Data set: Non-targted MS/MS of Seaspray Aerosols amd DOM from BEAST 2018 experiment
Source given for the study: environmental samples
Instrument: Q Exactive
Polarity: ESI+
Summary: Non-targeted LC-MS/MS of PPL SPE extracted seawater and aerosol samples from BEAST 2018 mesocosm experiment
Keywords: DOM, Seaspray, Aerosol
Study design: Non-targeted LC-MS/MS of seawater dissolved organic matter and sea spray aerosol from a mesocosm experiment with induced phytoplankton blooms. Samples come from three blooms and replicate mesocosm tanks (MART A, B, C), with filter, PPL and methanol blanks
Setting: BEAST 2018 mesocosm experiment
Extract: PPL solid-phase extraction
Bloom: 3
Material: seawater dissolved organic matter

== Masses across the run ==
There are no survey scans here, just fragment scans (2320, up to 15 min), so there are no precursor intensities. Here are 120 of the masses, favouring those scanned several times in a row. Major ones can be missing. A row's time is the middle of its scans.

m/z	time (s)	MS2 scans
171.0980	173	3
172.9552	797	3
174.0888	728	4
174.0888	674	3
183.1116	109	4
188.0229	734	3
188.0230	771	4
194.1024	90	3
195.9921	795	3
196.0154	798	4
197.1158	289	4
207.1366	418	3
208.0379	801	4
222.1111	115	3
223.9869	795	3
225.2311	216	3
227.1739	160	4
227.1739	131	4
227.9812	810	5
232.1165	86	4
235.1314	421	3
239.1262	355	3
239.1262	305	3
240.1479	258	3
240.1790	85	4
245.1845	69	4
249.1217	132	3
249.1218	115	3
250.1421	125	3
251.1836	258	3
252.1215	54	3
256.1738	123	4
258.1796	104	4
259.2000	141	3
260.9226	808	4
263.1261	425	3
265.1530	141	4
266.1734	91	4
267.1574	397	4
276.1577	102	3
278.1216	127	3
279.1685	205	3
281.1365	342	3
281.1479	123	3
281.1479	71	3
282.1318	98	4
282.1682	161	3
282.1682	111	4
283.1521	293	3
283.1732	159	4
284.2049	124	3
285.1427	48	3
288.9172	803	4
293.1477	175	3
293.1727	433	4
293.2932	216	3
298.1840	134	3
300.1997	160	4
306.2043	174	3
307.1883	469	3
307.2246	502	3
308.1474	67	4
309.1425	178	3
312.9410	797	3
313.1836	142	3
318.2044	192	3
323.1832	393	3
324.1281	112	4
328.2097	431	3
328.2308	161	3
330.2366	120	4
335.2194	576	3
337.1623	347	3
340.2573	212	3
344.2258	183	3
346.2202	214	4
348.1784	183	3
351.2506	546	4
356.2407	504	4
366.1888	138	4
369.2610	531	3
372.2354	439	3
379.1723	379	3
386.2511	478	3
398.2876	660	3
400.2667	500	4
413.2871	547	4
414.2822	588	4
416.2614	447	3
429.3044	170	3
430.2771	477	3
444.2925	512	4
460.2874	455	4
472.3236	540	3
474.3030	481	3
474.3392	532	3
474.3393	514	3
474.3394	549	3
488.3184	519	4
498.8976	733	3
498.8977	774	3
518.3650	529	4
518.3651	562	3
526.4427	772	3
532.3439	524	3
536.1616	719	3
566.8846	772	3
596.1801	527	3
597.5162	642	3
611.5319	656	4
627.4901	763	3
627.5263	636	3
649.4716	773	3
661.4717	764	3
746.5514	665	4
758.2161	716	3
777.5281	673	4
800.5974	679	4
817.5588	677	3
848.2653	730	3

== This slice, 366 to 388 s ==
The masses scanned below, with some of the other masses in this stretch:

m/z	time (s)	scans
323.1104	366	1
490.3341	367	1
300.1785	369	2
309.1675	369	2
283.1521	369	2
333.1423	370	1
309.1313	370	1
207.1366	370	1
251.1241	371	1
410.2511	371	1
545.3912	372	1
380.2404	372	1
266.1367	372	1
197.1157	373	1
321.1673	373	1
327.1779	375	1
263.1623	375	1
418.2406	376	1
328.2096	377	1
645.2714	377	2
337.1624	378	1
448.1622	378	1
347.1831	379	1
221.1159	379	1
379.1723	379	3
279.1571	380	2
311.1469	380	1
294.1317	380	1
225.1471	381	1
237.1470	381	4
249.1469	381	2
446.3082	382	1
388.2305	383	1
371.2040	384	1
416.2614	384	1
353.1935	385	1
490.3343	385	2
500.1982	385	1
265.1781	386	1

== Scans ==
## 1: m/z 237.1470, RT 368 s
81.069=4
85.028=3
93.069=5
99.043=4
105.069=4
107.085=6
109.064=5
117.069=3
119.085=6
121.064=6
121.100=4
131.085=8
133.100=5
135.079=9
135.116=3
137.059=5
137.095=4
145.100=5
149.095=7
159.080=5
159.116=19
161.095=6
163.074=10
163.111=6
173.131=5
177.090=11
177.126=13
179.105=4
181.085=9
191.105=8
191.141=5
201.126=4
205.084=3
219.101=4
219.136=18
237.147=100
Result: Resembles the [M+H-H2O]+ spectrum of Walleminone (C=C1CC(O)C(O)C(C)C(=O)CC2C1CC2(C)C, m/z 235.1693); the precursor differs by +O -CH2. That gives C14H21O3+. The link is tentative.
Annotated peaks:
- 81.069 = C6H9+
- 85.028 = C4H5O2+
- 93.069 = C7H9+
- 105.069 = C8H9+
- 107.085 = C8H11+
- 109.064 = C7H9O+
- 117.069 = C9H9+
- 119.085 = C9H11+
- 121.064 = C8H9O+
- 121.100 = C9H13+
- 131.085 = C10H11+
- 133.100 = C10H13+
- 135.079 = C9H11O+
- 135.116 = C10H15+
- 137.059 = C8H9O2+
- 137.095 = C9H13O+
- 145.100 = C11H13+ loss of C3H8O3
- 149.095 = C10H13O+ loss of C4H8O2
- 159.080 = C11H11O+
- 159.116 = C12H15+ loss of C2H6O3
- 161.095 = C11H13O+ loss of C3H8O2
- 163.074 = C10H11O2+ loss of C4H10O
- 163.111 = C11H15O+ loss of C3H6O2
- 173.131 = C13H17+ loss of CH2O2 + H2O
- 177.090 = C11H13O2+ loss of C3H8O
- 177.126 = C12H17O+ loss of C2H4O2
- 179.105 = C11H15O2+ loss of C3H6O
- 181.085 = C10H13O3+ loss of C4H8
- 191.141 = C13H19O+ loss of CH2O2
- 201.126 = C14H17O+ loss of 2 H2O
- 219.136 = C14H19O2+ loss of H2O
- 237.147 = C14H21O3+ (precursor)

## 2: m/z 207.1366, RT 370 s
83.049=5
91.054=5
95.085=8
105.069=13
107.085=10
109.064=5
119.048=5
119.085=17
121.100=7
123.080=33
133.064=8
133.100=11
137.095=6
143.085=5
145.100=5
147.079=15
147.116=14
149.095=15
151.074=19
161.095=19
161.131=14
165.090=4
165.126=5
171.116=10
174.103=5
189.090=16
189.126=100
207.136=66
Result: Composition C13H19O2+; not identified further. Estimated probability 1.00.
Annotated peaks:
- 83.049 = C5H7O+
- 91.054 = C7H7+
- 95.085 = C7H11+
- 105.069 = C8H9+
- 107.085 = C8H11+
- 109.064 = C7H9O+ loss of C6H10O
- 119.048 = C8H7O+ loss of C5H12O
- 119.085 = C9H11+ loss of C4H8O2
- 121.100 = C9H13+ loss of C4H6O2
- 123.080 = C8H11O+ loss of C5H8O
- 133.064 = C9H9O+ loss of C4H10O
- 133.100 = C10H13+ loss of C3H6O2
- 137.095 = C9H13O+ loss of C4H6O
- 143.085 = C11H11+
- 145.100 = C11H13+ loss of C2H6O2
- 147.079 = C10H11O+ loss of C3H8O
- 147.116 = C11H15+ loss of C2H4O2
- 149.095 = C10H13O+ loss of C3H6O
- 151.074 = C9H11O2+ loss of C4H8
- 161.095 = C11H13O+ loss of C2H6O
- 161.131 = C12H17+ loss of CH2O2
- 165.090 = C10H13O2+ loss of C3H6
- 165.126 = C11H17O+ loss of C2H2O
- 171.116 = C13H15+ loss of 2 H2O
- 189.126 = C13H17O+ loss of H2O
- 207.136 = C13H19O2+ (precursor)

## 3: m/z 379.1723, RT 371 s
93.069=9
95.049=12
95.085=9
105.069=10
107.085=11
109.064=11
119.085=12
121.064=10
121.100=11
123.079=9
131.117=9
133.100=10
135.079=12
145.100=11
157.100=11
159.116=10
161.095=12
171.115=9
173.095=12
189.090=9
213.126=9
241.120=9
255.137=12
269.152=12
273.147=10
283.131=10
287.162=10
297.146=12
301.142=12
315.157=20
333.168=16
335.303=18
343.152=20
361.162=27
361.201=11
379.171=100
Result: C20H27O7+; most likely C20H26O7 as [M+H]+. No structure assigned. Estimated probability 0.90.
Annotated peaks:
- 93.069 = C7H9+
- 95.049 = C6H7O+
- 95.085 = C7H11+
- 105.069 = C8H9+
- 107.085 = C8H11+
- 109.064 = C7H9O+
- 119.085 = C9H11+
- 121.064 = C8H9O+
- 121.100 = C9H13+
- 123.079 = C8H11O+
- 133.100 = C10H13+
- 135.079 = C9H11O+
- 145.100 = C11H13+
- 157.100 = C12H13+
- 159.116 = C12H15+
- 161.095 = C11H13O+
- 171.115 = C13H15+
- 173.095 = C12H13O+
- 189.090 = C12H13O2+
- 213.126 = C15H17O+
- 241.120 = C16H17O2+
- 255.137 = C17H19O2+
- 269.152 = C18H21O2+
- 273.147 = C17H21O3+
- 283.131 = C18H19O3+
- 287.162 = C18H23O3+ loss of C2H4O4
- 297.146 = C19H21O3+
- 301.142 = C18H21O4+ loss of C2H6O3
- 315.157 = C19H23O4+ loss of CH2O2 + H2O
- 333.168 = C19H25O5+ loss of CH2O2
- 343.152 = C20H23O5+ loss of 2 H2O
- 361.162 = C20H25O6+ loss of H2O
- 379.171 = C20H27O7+ (precursor)

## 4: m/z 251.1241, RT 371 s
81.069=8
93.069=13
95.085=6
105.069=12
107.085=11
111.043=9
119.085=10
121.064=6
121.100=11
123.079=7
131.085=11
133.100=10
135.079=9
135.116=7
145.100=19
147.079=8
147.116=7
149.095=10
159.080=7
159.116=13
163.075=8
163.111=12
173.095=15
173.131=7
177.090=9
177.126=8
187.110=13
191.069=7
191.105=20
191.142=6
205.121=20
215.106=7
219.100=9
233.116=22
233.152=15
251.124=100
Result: C12H20NaO4+; most likely C12H20O4 as [M+Na]+. No structure assigned. Estimated probability 0.90.
Annotated peaks:
- 81.069 = C6H9+
- 93.069 = C7H9+
- 95.085 = C7H11+
- 105.069 = C8H9+
- 107.085 = C8H11+
- 111.043 = C6H7O2+
- 119.085 = C9H11+
- 121.064 = C8H9O+
- 121.100 = C9H13+
- 123.079 = C8H11O+
- 131.085 = C10H11+
- 133.100 = C10H13+
- 135.079 = C9H11O+
- 135.116 = C10H15+
- 145.100 = C11H13+
- 147.079 = C10H11O+
- 147.116 = C11H15+
- 149.095 = C10H13O+
- 159.080 = C11H11O+
- 159.116 = C12H15+
- 163.075 = C10H11O2+
- 163.111 = C11H15O+
- 173.095 = C12H13O+
- 177.090 = C11H13O2+
- 177.126 = C12H17O+
- 191.105 = C12H15O2+
- 251.124 = C12H20NaO4+ (precursor)

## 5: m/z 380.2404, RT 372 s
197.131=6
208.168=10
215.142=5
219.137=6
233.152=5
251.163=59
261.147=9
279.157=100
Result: Candidate ion formulas, none certain: C21H34NO5+, score 0.87. If C21H34NO5+: fragment formulas: 279.157 C16H23O4+, 261.147 C16H21O3+, 251.163 C15H23O3+, 233.152 C15H21O2+, 219.137 C14H19O2+, 215.142 C15H19O+, 208.168 C13H22NO+, 197.131 C15H17+.

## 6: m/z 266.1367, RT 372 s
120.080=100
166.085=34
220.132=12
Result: Composition C14H20NO4+; not identified further. Estimated probability 1.00. Likely class: Carboxylic acids and derivatives.
Annotated peaks:
- 120.080 = C8H10N+
- 166.085 = C9H12NO2+
- 220.132 = C13H18NO2+ loss of CH2O2

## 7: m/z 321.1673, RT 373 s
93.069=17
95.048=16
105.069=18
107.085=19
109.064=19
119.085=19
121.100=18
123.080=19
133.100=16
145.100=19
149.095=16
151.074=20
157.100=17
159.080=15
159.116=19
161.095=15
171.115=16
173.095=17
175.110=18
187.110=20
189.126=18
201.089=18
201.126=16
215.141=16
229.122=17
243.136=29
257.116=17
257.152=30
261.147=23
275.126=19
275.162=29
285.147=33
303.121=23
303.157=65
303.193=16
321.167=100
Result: C18H25O5+; most likely C18H24O5 as [M+H]+. No structure assigned. Estimated probability 0.88.
Annotated peaks:
- 93.069 = C7H9+
- 95.048 = C6H7O+
- 105.069 = C8H9+
- 107.085 = C8H11+
- 109.064 = C7H9O+
- 119.085 = C9H11+
- 121.100 = C9H13+
- 123.080 = C8H11O+
- 133.100 = C10H13+
- 145.100 = C11H13+
- 149.095 = C10H13O+
- 151.074 = C9H11O2+
- 157.100 = C12H13+
- 159.080 = C11H11O+
- 159.116 = C12H15+
- 161.095 = C11H13O+
- 171.115 = C13H15+
- 173.095 = C12H13O+
- 175.110 = C12H15O+
- 187.110 = C13H15O+
- 189.126 = C13H17O+
- 201.089 = C13H13O2+
- 201.126 = C14H17O+
- 215.141 = C15H19O+
- 229.122 = C15H17O2+ loss of C3H8O3
- 243.136 = C16H19O2+ loss of C2H6O3
- 257.116 = C16H17O3+
- 257.152 = C17H21O2+ loss of CH2O2 + H2O
- 261.147 = C16H21O3+ loss of C2H4O2
- 275.126 = C16H19O4+ loss of C2H6O
- 275.162 = C17H23O3+ loss of CH2O2
- 285.147 = C18H21O3+ loss of 2 H2O
- 303.157 = C18H23O4+ loss of H2O
- 321.167 = C18H25O5+ (precursor)

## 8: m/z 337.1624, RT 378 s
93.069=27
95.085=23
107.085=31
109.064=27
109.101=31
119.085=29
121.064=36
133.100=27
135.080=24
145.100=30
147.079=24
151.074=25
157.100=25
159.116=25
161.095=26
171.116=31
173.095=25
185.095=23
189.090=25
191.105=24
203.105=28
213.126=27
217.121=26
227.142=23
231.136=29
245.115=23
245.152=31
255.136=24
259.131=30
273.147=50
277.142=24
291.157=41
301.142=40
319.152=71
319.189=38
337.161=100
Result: Composition C18H25O6+; not identified further. Estimated probability 1.00.
Annotated peaks:
- 93.069 = C7H9+
- 95.085 = C7H11+
- 107.085 = C8H11+
- 109.064 = C7H9O+
- 109.101 = C8H13+
- 119.085 = C9H11+
- 121.064 = C8H9O+
- 133.100 = C10H13+
- 135.080 = C9H11O+
- 145.100 = C11H13+
- 147.079 = C10H11O+
- 151.074 = C9H11O2+
- 157.100 = C12H13+
- 159.116 = C12H15+
- 161.095 = C11H13O+
- 171.116 = C13H15+
- 173.095 = C12H13O+
- 185.095 = C13H13O+
- 189.090 = C12H13O2+
- 191.105 = C12H15O2+
- 203.105 = C13H15O2+
- 213.126 = C15H17O+
- 217.121 = C14H17O2+
- 227.142 = C16H19O+
- 231.136 = C15H19O2+
- 245.115 = C15H17O3+ loss of C3H8O3
- 245.152 = C16H21O2+ loss of C2H4O4
- 255.136 = C17H19O2+
- 259.131 = C16H19O3+ loss of C2H6O3
- 273.147 = C17H21O3+ loss of CH2O2 + H2O
- 277.142 = C16H21O4+ loss of C2H4O2
- 291.157 = C17H23O4+ loss of CH2O2
- 301.142 = C18H21O4+ loss of 2 H2O
- 319.152 = C18H23O5+ loss of H2O
- 337.161 = C18H25O6+ (precursor)

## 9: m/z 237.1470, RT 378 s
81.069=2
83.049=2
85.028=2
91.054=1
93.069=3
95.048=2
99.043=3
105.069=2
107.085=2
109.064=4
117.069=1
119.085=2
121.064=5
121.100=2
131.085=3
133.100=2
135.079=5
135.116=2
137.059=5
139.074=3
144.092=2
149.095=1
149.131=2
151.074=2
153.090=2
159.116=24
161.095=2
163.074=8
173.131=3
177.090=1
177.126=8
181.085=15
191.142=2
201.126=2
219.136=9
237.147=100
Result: C14H21O3+; most likely C14H20O3 as [M+H]+. No structure assigned. Estimated probability 0.90.
Annotated peaks:
- 81.069 = C6H9+
- 83.049 = C5H7O+
- 85.028 = C4H5O2+
- 91.054 = C7H7+
- 93.069 = C7H9+
- 95.048 = C6H7O+
- 99.043 = C5H7O2+
- 105.069 = C8H9+
- 107.085 = C8H11+
- 109.064 = C7H9O+
- 117.069 = C9H9+
- 119.085 = C9H11+
- 121.064 = C8H9O+
- 121.100 = C9H13+
- 131.085 = C10H11+
- 133.100 = C10H13+
- 135.079 = C9H11O+
- 135.116 = C10H15+
- 137.059 = C8H9O2+
- 139.074 = C8H11O2+ loss of C6H10O
- 149.095 = C10H13O+ loss of C4H8O2
- 149.131 = C11H17+ loss of C3H4O3
- 151.074 = C9H11O2+ loss of C5H10O
- 153.090 = C9H13O2+ loss of C5H8O
- 159.116 = C12H15+ loss of C2H6O3
- 161.095 = C11H13O+ loss of C3H8O2
- 163.074 = C10H11O2+ loss of C4H10O
- 173.131 = C13H17+ loss of CH2O2 + H2O
- 177.090 = C11H13O2+ loss of C3H8O
- 177.126 = C12H17O+ loss of C2H4O2
- 181.085 = C10H13O3+ loss of C4H8
- 191.142 = C13H19O+ loss of CH2O2
- 201.126 = C14H17O+ loss of 2 H2O
- 219.136 = C14H19O2+ loss of H2O
- 237.147 = C14H21O3+ (precursor)

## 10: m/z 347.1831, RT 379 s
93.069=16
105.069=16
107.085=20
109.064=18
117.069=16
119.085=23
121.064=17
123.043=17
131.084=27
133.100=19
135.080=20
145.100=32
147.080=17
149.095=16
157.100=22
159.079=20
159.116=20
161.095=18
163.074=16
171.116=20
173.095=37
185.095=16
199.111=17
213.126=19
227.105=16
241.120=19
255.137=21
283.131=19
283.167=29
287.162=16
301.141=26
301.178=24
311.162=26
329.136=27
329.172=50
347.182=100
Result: Composition C20H27O5+; not identified further. Estimated probability 0.99.
Annotated peaks:
- 93.069 = C7H9+
- 105.069 = C8H9+
- 107.085 = C8H11+
- 109.064 = C7H9O+
- 117.069 = C9H9+
- 119.085 = C9H11+
- 121.064 = C8H9O+
- 123.043 = C7H7O2+
- 131.084 = C10H11+
- 133.100 = C10H13+
- 135.080 = C9H11O+
- 145.100 = C11H13+
- 147.080 = C10H11O+
- 149.095 = C10H13O+
- 157.100 = C12H13+
- 159.079 = C11H11O+
- 159.116 = C12H15+
- 161.095 = C11H13O+
- 163.074 = C10H11O2+
- 171.116 = C13H15+
- 173.095 = C12H13O+
- 185.095 = C13H13O+
- 199.111 = C14H15O+
- 213.126 = C15H17O+
- 227.105 = C15H15O2+
- 241.120 = C16H17O2+
- 255.137 = C17H19O2+ loss of C3H8O3
- 283.131 = C18H19O3+
- 283.167 = C19H23O2+ loss of CH2O2 + H2O
- 287.162 = C18H23O3+ loss of C2H4O2
- 301.141 = C18H21O4+ loss of C2H6O
- 301.178 = C19H25O3+ loss of CH2O2
- 311.162 = C20H23O3+ loss of 2 H2O
- 329.172 = C20H25O4+ loss of H2O
- 347.182 = C20H27O5+ (precursor)

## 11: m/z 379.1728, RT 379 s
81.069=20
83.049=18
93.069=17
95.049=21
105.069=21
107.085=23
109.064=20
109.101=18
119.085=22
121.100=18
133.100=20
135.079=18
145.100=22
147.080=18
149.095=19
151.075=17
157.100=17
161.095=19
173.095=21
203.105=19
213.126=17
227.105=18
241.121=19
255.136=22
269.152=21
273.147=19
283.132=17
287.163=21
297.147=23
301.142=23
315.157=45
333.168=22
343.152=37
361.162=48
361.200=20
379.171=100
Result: C20H27O7+; most likely C20H26O7 as [M+H]+. No structure assigned. Estimated probability 0.95.
Annotated peaks:
- 81.069 = C6H9+
- 83.049 = C5H7O+
- 93.069 = C7H9+
- 95.049 = C6H7O+
- 105.069 = C8H9+
- 107.085 = C8H11+
- 109.064 = C7H9O+
- 109.101 = C8H13+
- 119.085 = C9H11+
- 121.100 = C9H13+
- 133.100 = C10H13+
- 135.079 = C9H11O+
- 145.100 = C11H13+
- 147.080 = C10H11O+
- 149.095 = C10H13O+
- 151.075 = C9H11O2+
- 157.100 = C12H13+
- 161.095 = C11H13O+
- 173.095 = C12H13O+
- 203.105 = C13H15O2+
- 213.126 = C15H17O+
- 227.105 = C15H15O2+
- 241.121 = C16H17O2+
- 255.136 = C17H19O2+
- 269.152 = C18H21O2+
- 273.147 = C17H21O3+
- 283.132 = C18H19O3+
- 287.163 = C18H23O3+ loss of C2H4O4
- 297.147 = C19H21O3+
- 301.142 = C18H21O4+ loss of C2H6O3
- 315.157 = C19H23O4+ loss of CH2O2 + H2O
- 333.168 = C19H25O5+ loss of CH2O2
- 343.152 = C20H23O5+ loss of 2 H2O
- 361.162 = C20H25O6+ loss of H2O
- 379.171 = C20H27O7+ (precursor)

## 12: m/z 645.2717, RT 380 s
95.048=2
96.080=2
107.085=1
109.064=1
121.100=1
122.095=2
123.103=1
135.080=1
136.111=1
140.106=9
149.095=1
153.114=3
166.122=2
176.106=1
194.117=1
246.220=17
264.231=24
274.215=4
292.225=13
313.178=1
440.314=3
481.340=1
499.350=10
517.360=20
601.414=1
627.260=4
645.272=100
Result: By mass alone: 166.122 C10H16NO+, 140.106 C8H14NO+, 136.111 C9H14N+, 122.095 C8H12N+, 121.100 C9H13+, 96.080 C6H10N+, 95.048 C6H7O+.

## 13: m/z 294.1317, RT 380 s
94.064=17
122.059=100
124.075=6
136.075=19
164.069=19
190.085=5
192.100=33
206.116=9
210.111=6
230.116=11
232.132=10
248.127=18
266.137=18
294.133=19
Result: Composition C15H20NO5+; not identified further. Estimated probability 1.00.
Annotated peaks:
- 94.064 = C6H8N+
- 122.059 = C7H8NO+
- 124.075 = C7H10NO+
- 136.075 = C8H10NO+
- 164.069 = C9H10NO2+
- 190.085 = C11H12NO2+
- 192.100 = C11H14NO2+
- 206.116 = C12H16NO2+ loss of C3H4O3
- 210.111 = C11H16NO3+ loss of C4H4O2
- 230.116 = C14H16NO2+ loss of CH2O2 + H2O
- 232.132 = C14H18NO2+ loss of CH2O3
- 248.127 = C14H18NO3+ loss of CH2O2
- 266.137 = C14H20NO4+ loss of CO
- 294.133 = C15H20NO5+ (precursor)

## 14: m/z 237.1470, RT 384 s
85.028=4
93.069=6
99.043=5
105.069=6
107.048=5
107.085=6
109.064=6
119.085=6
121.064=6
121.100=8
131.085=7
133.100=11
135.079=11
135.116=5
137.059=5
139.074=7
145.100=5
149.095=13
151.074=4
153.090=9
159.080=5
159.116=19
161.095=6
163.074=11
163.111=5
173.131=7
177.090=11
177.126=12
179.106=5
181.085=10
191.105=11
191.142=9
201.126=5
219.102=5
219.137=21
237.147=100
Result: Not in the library, but it fragments like parthenolide (C=C1C(=O)OC2C1CCC(C)=CCCC1(C)OC21) offset by -12.0000 = -C. Likely C14H20O3, observed as [M+H]+. The scaffold is a hypothesis.
Annotated peaks:
- 93.069 = C7H9+
- 105.069 = C8H9+
- 107.085 = C8H11+
- 109.064 = C7H9O+
- 119.085 = C9H11+
- 121.064 = C8H9O+
- 121.100 = C9H13+
- 131.085 = C10H11+
- 133.100 = C10H13+
- 135.079 = C9H11O+
- 135.116 = C10H15+
- 137.059 = C8H9O2+
- 139.074 = C8H11O2+ loss of C6H10O
- 145.100 = C11H13+ loss of C3H8O3
- 149.095 = C10H13O+ loss of C4H8O2
- 151.074 = C9H11O2+ loss of C5H10O
- 159.080 = C11H11O+
- 159.116 = C12H15+ loss of C2H6O3
- 161.095 = C11H13O+ loss of C3H8O2
- 163.074 = C10H11O2+ loss of C4H10O
- 163.111 = C11H15O+ loss of C3H6O2
- 173.131 = C13H17+ loss of CH2O2 + H2O
- 177.090 = C11H13O2+ loss of C3H8O
- 177.126 = C12H17O+ loss of C2H4O2
- 179.106 = C11H15O2+ loss of C3H6O
- 191.105 = C12H15O2+ loss of C2H6O
- 191.142 = C13H19O+ loss of CH2O2
- 201.126 = C14H17O+ loss of 2 H2O
- 219.137 = C14H19O2+ loss of H2O
- 237.147 = C14H21O3+ (precursor)

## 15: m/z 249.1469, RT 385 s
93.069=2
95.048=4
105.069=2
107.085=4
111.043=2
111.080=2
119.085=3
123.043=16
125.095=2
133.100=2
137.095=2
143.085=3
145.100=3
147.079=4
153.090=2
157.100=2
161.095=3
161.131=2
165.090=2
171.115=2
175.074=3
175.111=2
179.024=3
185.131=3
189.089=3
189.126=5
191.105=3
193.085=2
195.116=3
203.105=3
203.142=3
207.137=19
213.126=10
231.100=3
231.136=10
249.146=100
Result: Composition C15H21O3+; not identified further. Estimated probability 1.00.
Annotated peaks:
- 93.069 = C7H9+
- 95.048 = C6H7O+
- 105.069 = C8H9+
- 107.085 = C8H11+
- 111.043 = C6H7O2+
- 111.080 = C7H11O+
- 119.085 = C9H11+
- 123.043 = C7H7O2+
- 125.095 = C8H13O+
- 133.100 = C10H13+
- 137.095 = C9H13O+
- 143.085 = C11H11+
- 145.100 = C11H13+
- 147.079 = C10H11O+
- 153.090 = C9H13O2+ loss of C6H8O
- 157.100 = C12H13+ loss of C3H8O3
- 161.095 = C11H13O+ loss of C4H8O2
- 161.131 = C12H17+ loss of C3H4O3
- 165.090 = C10H13O2+ loss of C5H8O
- 171.115 = C13H15+ loss of C2H6O3
- 175.074 = C11H11O2+ loss of C4H10O
- 175.111 = C12H15O+ loss of C3H6O2
- 185.131 = C14H17+ loss of CH2O2 + H2O
- 189.089 = C12H13O2+ loss of C3H8O
- 189.126 = C13H17O+ loss of C2H4O2
- 191.105 = C12H15O2+ loss of C3H6O
- 193.085 = C11H13O3+ loss of C4H8
- 195.116 = C15H15+ loss of 3 H2O
- 203.105 = C13H15O2+ loss of C2H6O
- 203.142 = C14H19O+ loss of CH2O2
- 207.137 = C13H19O2+ loss of C2H2O
- 213.126 = C15H17O+ loss of 2 H2O
- 231.136 = C15H19O2+ loss of H2O
- 249.146 = C15H21O3+ (precursor)

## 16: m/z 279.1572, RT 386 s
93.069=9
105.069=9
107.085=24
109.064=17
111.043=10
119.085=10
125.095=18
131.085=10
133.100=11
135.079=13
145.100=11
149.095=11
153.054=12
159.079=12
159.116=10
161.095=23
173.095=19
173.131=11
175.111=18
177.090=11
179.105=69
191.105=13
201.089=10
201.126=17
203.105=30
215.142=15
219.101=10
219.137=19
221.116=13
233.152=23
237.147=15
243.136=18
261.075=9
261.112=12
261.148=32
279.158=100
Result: C16H23O4+; most likely C16H22O4 as [M+H]+. No structure assigned. Estimated probability 0.84.
Annotated peaks:
- 93.069 = C7H9+
- 105.069 = C8H9+
- 107.085 = C8H11+
- 109.064 = C7H9O+
- 111.043 = C6H7O2+
- 119.085 = C9H11+
- 125.095 = C8H13O+
- 131.085 = C10H11+
- 133.100 = C10H13+
- 135.079 = C9H11O+
- 145.100 = C11H13+
- 149.095 = C10H13O+
- 153.054 = C8H9O3+
- 159.079 = C11H11O+
- 159.116 = C12H15+
- 161.095 = C11H13O+
- 173.095 = C12H13O+
- 173.131 = C13H17+
- 175.111 = C12H15O+
- 177.090 = C11H13O2+
- 179.105 = C11H15O2+
- 191.105 = C12H15O2+ loss of C4H8O2
- 201.089 = C13H13O2+
- 201.126 = C14H17O+ loss of C2H6O3
- 203.105 = C13H15O2+ loss of C3H8O2
- 215.142 = C15H19O+ loss of CH2O2 + H2O
- 219.101 = C13H15O3+ loss of C3H8O
- 219.137 = C14H19O2+ loss of C2H4O2
- 221.116 = C13H17O3+ loss of C3H6O
- 233.152 = C15H21O2+ loss of CH2O2
- 237.147 = C14H21O3+ loss of C2H2O
- 243.136 = C16H19O2+ loss of 2 H2O
- 279.158 = C16H23O4+ (precursor)

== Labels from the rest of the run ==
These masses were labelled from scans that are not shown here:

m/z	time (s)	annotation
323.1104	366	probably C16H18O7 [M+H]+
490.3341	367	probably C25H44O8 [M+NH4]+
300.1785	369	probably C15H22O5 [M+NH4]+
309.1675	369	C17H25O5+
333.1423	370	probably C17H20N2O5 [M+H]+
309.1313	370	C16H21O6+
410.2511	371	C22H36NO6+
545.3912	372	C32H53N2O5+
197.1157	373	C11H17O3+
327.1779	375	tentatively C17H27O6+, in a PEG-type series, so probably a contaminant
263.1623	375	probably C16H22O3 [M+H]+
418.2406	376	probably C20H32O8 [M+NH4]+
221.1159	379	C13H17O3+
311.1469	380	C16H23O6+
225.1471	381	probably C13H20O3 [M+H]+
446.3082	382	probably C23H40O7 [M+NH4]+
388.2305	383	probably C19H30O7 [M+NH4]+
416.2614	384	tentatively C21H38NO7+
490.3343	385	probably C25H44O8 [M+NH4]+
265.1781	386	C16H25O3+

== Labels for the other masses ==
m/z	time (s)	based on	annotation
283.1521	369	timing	probably [M+H]+ of the molecule that gives 300.1785 (C15H22O5)
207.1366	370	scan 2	C13H19O2+
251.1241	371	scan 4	probably C12H20O4 [M+Na]+
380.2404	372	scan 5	no label
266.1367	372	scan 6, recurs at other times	C14H20NO4+ (perhaps background, or a peak's tail)
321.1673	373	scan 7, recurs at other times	probably C18H24O5 [M+H]+ (perhaps background, or a peak's tail)
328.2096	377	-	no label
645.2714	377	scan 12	no label
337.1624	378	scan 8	C18H25O6+
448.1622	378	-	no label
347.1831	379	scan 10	C20H27O5+
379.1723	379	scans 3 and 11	probably C20H26O7 [M+H]+
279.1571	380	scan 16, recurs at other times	probably C16H22O4 [M+H]+ (perhaps background, or a peak's tail)
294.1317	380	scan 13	C15H20NO5+
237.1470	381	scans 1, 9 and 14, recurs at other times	probably C14H20O3 [M+H]+ (perhaps background, or a peak's tail)
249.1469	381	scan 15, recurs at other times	C15H21O3+ (perhaps background, or a peak's tail)
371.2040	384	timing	probably [M+H]+ of the molecule that gives 388.2305 (C19H30O7)
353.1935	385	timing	probably [M+H-H2O]+ of the molecule that gives 388.2305 (C19H30O7)
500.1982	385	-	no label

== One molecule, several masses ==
- At 369 s, 2 masses probably come from one molecule, C15H22O5: 300.1785 [M+NH4]+ and 283.1521 [M+H]+.
- At 383 s, 3 masses probably come from one molecule, C19H30O7: 388.2305 [M+NH4]+, 371.2040 [M+H]+ and 353.1935 [M+H-H2O]+.